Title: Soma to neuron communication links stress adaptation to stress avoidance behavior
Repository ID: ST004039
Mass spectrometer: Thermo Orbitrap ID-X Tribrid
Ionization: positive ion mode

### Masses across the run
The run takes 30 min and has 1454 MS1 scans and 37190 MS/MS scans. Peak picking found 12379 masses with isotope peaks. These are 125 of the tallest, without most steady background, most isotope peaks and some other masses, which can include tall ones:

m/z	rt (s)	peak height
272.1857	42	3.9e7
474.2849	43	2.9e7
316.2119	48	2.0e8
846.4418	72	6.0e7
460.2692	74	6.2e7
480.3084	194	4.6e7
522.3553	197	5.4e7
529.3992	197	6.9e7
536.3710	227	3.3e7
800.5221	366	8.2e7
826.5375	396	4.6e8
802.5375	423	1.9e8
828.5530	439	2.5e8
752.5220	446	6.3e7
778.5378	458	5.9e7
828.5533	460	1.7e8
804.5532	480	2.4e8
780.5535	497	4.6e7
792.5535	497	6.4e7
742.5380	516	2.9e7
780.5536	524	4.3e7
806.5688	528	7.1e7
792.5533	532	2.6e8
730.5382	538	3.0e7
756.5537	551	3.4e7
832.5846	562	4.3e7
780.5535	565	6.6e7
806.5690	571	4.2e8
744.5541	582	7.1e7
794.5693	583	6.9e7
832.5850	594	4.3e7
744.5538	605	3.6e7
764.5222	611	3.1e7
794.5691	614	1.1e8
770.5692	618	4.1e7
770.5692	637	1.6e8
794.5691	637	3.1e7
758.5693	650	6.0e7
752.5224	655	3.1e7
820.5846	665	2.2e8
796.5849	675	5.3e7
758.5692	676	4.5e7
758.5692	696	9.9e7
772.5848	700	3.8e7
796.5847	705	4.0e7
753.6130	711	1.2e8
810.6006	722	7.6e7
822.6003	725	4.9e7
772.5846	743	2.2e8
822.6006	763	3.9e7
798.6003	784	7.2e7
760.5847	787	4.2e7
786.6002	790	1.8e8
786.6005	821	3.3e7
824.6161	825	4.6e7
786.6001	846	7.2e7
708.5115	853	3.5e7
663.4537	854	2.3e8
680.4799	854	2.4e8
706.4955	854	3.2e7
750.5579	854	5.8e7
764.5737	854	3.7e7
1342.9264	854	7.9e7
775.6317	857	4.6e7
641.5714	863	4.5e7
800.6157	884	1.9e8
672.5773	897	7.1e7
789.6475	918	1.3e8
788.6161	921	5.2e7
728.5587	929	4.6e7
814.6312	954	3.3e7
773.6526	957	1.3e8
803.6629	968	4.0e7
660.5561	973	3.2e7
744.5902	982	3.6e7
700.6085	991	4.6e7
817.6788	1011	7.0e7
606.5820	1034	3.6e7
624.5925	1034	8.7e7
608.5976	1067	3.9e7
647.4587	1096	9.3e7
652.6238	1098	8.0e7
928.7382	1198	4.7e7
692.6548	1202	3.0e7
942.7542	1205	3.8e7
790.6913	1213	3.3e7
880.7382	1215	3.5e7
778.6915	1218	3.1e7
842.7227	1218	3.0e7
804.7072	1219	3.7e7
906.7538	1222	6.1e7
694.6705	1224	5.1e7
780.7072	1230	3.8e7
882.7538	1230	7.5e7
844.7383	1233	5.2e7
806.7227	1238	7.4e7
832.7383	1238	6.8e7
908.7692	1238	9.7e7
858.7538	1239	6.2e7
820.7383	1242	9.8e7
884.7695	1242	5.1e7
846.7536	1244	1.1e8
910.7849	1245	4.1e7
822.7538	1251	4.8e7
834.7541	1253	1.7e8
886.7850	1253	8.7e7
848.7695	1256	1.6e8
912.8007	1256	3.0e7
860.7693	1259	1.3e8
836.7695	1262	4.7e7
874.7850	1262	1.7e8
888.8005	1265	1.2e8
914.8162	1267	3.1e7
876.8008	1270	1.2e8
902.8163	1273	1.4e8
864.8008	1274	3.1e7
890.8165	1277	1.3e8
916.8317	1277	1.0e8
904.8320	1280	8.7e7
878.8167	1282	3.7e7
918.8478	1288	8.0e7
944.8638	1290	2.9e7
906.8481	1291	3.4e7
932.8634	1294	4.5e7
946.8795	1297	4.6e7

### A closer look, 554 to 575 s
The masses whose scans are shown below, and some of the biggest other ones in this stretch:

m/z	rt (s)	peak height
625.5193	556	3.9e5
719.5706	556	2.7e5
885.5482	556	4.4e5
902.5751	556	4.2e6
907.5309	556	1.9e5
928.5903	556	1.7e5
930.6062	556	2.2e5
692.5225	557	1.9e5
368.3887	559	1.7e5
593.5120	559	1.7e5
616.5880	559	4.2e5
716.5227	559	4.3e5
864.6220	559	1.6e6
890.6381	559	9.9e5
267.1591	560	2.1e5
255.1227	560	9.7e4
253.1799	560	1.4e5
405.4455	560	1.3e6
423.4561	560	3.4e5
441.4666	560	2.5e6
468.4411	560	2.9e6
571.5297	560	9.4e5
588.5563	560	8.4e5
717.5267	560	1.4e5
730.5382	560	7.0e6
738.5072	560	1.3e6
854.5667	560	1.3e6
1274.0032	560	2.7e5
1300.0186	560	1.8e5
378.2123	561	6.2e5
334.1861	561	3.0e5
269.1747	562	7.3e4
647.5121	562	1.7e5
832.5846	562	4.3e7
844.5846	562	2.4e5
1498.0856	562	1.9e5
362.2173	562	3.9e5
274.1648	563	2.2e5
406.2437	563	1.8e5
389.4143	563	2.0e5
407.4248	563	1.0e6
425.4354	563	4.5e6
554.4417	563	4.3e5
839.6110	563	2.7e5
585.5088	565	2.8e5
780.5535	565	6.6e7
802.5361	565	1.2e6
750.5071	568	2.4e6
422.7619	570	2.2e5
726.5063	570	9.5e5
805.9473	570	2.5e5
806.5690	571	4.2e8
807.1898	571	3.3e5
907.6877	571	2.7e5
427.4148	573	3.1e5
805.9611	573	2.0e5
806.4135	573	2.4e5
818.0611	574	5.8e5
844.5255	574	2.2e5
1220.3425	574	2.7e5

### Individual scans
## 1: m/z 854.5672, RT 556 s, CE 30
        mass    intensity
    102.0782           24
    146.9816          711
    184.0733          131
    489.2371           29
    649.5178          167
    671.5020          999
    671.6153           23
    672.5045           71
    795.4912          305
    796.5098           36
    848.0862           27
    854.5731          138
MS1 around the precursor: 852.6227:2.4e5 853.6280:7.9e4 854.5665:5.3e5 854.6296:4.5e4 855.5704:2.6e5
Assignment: Mass differences fit C3H9N to 795.4912. C48H82NNaO8P+; most likely C48H82NO8P as [M+Na]+. No structure assigned. Class: Glycerophospholipids.

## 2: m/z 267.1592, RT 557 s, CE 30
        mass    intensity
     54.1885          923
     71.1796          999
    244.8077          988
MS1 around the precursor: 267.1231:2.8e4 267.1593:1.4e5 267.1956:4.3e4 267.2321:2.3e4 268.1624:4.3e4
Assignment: Composition C15H23O4+; not identified further. This scan alone may not settle the call. Some main peaks are unassigned, so the spectrum may be mixed.

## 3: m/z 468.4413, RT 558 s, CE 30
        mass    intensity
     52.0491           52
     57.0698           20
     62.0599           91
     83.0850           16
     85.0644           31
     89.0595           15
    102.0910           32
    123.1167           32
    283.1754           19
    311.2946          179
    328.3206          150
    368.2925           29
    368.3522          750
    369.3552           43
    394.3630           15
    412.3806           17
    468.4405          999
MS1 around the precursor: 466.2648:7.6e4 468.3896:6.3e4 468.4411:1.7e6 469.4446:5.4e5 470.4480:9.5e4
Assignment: [M+H]+ of C29H57NO3; a weak lead is CCCCCCCCCCCCCCCCCC(=O)OCCN1C(C)(C)CC(O)CC1(C)C or something close to it.

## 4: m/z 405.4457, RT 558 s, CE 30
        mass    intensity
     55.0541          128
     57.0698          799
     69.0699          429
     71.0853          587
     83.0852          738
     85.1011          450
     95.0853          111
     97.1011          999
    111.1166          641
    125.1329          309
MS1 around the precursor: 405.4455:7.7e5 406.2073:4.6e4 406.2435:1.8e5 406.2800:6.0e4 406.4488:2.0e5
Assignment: Ion formula probably C29H57+. This scan alone may not settle the call.

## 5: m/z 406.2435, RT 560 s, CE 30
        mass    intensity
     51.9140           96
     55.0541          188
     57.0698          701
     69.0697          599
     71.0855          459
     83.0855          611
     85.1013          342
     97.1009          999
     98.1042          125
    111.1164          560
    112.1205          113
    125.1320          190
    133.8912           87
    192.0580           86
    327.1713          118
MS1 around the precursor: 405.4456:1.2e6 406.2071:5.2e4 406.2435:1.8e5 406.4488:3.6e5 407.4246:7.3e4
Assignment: Ion formula probably C19H36NO8+. This scan alone may not settle the call. The spectrum may be mixed.

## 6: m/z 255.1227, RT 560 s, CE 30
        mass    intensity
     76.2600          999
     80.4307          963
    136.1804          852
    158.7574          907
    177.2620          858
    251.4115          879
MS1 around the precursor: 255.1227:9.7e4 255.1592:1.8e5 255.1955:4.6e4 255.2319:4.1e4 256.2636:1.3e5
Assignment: Ion formula probably C13H19O5+. Another ion of the same compound would help confirm this. Some main peaks are unassigned, so the spectrum may be mixed. The spectrum may be mixed.

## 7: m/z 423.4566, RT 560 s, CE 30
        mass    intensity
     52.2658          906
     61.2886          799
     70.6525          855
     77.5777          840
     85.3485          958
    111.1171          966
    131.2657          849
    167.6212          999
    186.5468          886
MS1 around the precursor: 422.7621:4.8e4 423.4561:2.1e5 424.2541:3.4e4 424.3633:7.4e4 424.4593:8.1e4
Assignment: Ion formula probably C29H59O+. Another ion of the same compound would help confirm this. Some main peaks are unassigned, so the spectrum may be mixed.

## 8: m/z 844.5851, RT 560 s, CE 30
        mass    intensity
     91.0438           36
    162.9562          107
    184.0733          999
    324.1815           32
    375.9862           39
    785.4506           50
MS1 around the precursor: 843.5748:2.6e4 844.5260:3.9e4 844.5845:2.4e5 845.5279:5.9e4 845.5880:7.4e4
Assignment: Ion formula probably C49H83NO8P+.

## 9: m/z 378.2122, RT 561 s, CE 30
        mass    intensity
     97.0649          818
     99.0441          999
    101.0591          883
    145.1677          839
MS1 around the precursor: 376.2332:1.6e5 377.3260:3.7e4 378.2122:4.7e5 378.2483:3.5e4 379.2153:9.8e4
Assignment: Ion formula probably C17H32NO8+. This scan alone may not settle the call.

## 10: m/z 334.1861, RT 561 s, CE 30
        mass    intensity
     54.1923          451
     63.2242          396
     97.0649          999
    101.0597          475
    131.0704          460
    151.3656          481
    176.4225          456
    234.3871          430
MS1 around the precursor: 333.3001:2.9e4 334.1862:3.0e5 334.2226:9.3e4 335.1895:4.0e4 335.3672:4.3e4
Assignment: Ion formula probably C15H28NO7+. This scan alone may not settle the call. Some main peaks are unassigned, so the spectrum may be mixed.

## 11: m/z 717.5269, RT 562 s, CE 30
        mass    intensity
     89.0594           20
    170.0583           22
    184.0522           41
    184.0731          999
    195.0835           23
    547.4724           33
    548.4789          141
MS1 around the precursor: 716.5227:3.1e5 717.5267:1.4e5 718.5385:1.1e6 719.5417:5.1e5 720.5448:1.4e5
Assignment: [M+H]+ of C39H74NO8P; a weak lead is CCCCCCC=CCCCCCCCC(=O)OCC(COP(=O)(O)OCCN(C)C)OC(=O)CCCCCCCC=CCCCCCC or something close to it. Class: Glycerophospholipids. What was isolated is the M+1 isotope of that ion.

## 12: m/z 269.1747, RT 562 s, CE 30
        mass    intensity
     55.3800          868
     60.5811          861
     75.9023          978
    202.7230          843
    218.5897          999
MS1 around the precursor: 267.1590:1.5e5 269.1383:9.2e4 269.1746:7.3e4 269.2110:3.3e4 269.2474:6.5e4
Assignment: Ion formula probably C15H25O4+. This scan alone may not settle the call. Some main peaks are unassigned, so the spectrum may be mixed. The spectrum may be mixed.

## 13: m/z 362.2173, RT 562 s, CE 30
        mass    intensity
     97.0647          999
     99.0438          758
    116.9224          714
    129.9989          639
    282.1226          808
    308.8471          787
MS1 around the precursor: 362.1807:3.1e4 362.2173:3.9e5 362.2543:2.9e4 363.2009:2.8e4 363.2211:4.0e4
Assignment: Ion formula probably C17H32NO7+. This scan alone may not settle the call. Some main peaks are unassigned, so the spectrum may be mixed.

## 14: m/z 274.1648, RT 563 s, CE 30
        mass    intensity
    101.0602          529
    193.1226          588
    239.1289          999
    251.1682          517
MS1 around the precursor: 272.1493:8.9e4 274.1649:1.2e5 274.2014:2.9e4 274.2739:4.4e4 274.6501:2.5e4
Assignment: Ion formula probably C13H24NO5+. This scan alone may not settle the call.

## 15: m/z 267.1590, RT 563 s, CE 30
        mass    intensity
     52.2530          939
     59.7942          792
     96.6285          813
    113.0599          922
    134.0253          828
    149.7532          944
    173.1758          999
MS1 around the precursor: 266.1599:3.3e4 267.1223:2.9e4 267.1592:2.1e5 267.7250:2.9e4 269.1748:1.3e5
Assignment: Composition C15H23O4+; not identified further. This scan alone may not settle the call. Some main peaks are unassigned, so the spectrum may be mixed.

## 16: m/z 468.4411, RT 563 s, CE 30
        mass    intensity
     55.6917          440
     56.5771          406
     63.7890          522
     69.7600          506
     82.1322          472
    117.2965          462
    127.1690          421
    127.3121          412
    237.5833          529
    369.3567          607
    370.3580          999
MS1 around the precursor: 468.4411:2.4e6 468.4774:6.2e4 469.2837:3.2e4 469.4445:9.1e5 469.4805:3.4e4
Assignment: Composition C29H58NO3+; not identified further. This scan alone may not settle the call. Some main peaks are unassigned, so the spectrum may be mixed.

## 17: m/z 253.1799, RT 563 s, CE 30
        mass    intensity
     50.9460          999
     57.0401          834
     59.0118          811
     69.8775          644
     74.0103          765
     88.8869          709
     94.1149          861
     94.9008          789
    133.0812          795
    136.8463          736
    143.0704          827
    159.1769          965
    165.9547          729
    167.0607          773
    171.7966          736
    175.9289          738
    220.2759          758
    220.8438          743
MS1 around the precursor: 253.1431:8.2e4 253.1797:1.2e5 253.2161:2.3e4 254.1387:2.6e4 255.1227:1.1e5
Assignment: Ion formula probably C15H25O3+. This scan alone may not settle the call. Some main peaks are unassigned, so the spectrum may be mixed.

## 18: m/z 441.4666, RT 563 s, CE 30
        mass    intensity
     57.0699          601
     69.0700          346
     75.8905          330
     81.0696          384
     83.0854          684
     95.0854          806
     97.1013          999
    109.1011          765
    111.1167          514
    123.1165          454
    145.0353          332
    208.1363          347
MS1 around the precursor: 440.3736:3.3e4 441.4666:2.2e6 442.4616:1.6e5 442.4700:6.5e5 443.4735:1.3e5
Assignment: Ion formula probably C29H61O2+. This scan alone may not settle the call.
Ranked candidates for C29H60O2 [M+H]+: Erythro-6,8-nonacosanediol, CCCCCCCCCCCCCCCCCCCCCC(O)CC(O)CCCCC: 0.13 | nonacosane-1,10-diol, CCCCCCCCCCCCCCCCCCCC(O)CCCCCCCCCO: 0.07 | something else: 0.80

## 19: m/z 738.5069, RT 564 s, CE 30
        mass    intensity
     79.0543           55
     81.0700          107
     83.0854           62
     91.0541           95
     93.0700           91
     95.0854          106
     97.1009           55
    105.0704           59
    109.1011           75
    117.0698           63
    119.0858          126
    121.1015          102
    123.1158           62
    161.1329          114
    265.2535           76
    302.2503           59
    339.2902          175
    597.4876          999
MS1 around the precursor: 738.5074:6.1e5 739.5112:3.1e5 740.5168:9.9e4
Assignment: Fragments are those of a phosphatidylethanolamine. Mass fits PE 36:5, C41H72NO8P, as [M+H]+.

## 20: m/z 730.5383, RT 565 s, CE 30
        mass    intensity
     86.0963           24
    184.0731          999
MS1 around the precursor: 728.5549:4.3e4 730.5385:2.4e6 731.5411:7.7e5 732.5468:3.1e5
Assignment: Composition C40H77NO8P+; not identified further. Class: Glycerophospholipids.

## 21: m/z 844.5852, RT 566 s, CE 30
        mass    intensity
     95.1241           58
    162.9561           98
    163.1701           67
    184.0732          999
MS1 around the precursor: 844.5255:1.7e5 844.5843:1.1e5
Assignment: Ion formula probably C49H83NO8P+. The spectrum may be mixed.

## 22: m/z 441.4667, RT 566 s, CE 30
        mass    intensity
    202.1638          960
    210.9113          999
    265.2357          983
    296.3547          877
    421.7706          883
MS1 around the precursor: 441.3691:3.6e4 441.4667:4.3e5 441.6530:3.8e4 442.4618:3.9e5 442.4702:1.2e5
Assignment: Ion formula probably C29H61O2+. This scan alone may not settle the call. Some main peaks are unassigned, so the spectrum may be mixed.

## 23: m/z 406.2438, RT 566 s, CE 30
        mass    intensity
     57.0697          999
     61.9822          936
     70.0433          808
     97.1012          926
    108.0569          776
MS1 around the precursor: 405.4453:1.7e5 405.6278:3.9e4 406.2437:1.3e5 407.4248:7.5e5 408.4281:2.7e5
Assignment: Ion formula probably C19H36NO8+. This scan alone may not settle the call. The spectrum may be mixed.

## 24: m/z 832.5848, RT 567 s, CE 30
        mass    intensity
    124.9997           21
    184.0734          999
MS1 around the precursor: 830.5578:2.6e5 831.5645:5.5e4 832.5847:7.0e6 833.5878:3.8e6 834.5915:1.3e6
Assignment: Appears at about the same time as scan 1, and together they fit one molecule, C48H82NO8P, as [M+Na]+ there and [M+H]+ here. That would make the ion C48H83NO8P+.

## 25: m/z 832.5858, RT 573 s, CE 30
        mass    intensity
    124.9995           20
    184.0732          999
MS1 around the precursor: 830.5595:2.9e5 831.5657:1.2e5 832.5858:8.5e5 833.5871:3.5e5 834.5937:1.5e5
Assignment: This mass peaks at the same time as that of scan 1, and the two masses fit one molecule, C48H82NO8P, as [M+Na]+ there and [M+H]+ here. So this ion is probably C48H83NO8P+.

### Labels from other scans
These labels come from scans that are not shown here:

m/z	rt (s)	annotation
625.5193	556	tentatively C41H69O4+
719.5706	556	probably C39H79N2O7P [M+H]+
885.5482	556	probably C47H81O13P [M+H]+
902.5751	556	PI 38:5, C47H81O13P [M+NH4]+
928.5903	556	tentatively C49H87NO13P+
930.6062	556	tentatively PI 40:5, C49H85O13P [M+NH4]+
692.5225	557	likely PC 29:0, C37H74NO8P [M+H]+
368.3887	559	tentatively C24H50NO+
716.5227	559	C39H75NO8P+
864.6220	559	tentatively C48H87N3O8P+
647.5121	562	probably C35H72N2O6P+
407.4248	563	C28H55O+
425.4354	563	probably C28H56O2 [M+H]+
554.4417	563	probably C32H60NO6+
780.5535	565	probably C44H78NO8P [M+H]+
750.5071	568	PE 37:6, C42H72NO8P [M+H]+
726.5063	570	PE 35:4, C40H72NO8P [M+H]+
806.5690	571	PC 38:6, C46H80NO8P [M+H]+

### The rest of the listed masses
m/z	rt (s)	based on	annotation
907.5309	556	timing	probably [M+Na]+ of the molecule that gives 902.5751 (PI 38:5)
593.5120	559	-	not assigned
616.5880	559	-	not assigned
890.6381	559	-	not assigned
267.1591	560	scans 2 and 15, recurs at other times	probably C15H23O4+ (the spectrum may be mixed) (perhaps background, or a peak's tail)
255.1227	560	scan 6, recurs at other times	tentatively C13H19O5+ (the spectrum may be mixed) (perhaps background, or a peak's tail)
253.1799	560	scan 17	tentatively C15H25O3+ (the spectrum may be mixed)
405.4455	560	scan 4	tentatively C29H57+
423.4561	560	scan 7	tentatively C29H59O+ (the spectrum may be mixed)
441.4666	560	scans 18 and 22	tentatively C29H61O2+
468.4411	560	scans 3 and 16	tentatively CCCCCCCCCCCCCCCCCC(=O)OCCN1C(C)(C)CC(O)CC1(C)C or an isomer, C29H57NO3 [M+H]+, usually a lab contaminant
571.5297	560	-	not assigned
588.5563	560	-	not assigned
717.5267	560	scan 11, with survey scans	probably an isotope peak of 716.5227
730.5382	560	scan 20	C40H77NO8P+
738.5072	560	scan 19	PE 36:5, C41H72NO8P [M+H]+
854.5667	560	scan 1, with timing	probably [M+Na]+ of the molecule that gives 832.5846 (C48H82NO8P)
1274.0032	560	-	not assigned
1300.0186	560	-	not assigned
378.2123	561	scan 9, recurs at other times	tentatively C17H32NO8+ (perhaps background, or a peak's tail)
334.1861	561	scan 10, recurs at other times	tentatively C15H28NO7+ (the spectrum may be mixed) (perhaps background, or a peak's tail)
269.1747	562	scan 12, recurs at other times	tentatively C15H25O4+ (the spectrum may be mixed) (perhaps background, or a peak's tail)
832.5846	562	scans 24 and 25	probably C48H82NO8P [M+H]+
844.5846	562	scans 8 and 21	tentatively C49H83NO8P+
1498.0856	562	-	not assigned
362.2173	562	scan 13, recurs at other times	tentatively C17H32NO7+ (the spectrum may be mixed) (perhaps background, or a peak's tail)
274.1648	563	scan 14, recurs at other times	tentatively C13H24NO5+ (perhaps background, or a peak's tail)
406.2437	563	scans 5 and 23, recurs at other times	tentatively C19H36NO8+ (the spectrum may be mixed) (perhaps background, or a peak's tail)
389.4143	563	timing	probably [M+H-2H2O]+ of the molecule that gives 425.4354 (C28H56O2)
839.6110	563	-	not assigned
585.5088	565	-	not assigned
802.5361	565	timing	probably [M+Na]+ of the molecule that gives 780.5535 (C44H78NO8P)
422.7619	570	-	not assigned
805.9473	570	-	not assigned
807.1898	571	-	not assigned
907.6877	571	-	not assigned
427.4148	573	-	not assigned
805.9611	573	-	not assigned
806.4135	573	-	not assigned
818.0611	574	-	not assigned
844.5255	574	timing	probably [M+K]+ of the molecule that gives 806.5690 (PC 38:6)
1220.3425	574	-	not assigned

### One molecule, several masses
- At 556 s, 2 masses probably come from one molecule, PI 38:5 (C47H81O13P): 902.5751 [M+NH4]+ and 907.5309 [M+Na]+.
- At 562 s, 2 masses probably come from one molecule, C48H82NO8P: 832.5846 [M+H]+ and 854.5667 [M+Na]+.
- At 563 s, 2 masses probably come from one molecule, C28H56O2: 425.4354 [M+H]+ and 389.4143 [M+H-2H2O]+.
- At 565 s, 2 masses probably come from one molecule, C44H78NO8P: 780.5535 [M+H]+ and 802.5361 [M+Na]+.
- At 571 s, 2 masses probably come from one molecule, PC 38:6 (C46H80NO8P): 806.5690 [M+H]+ and 844.5255 [M+K]+.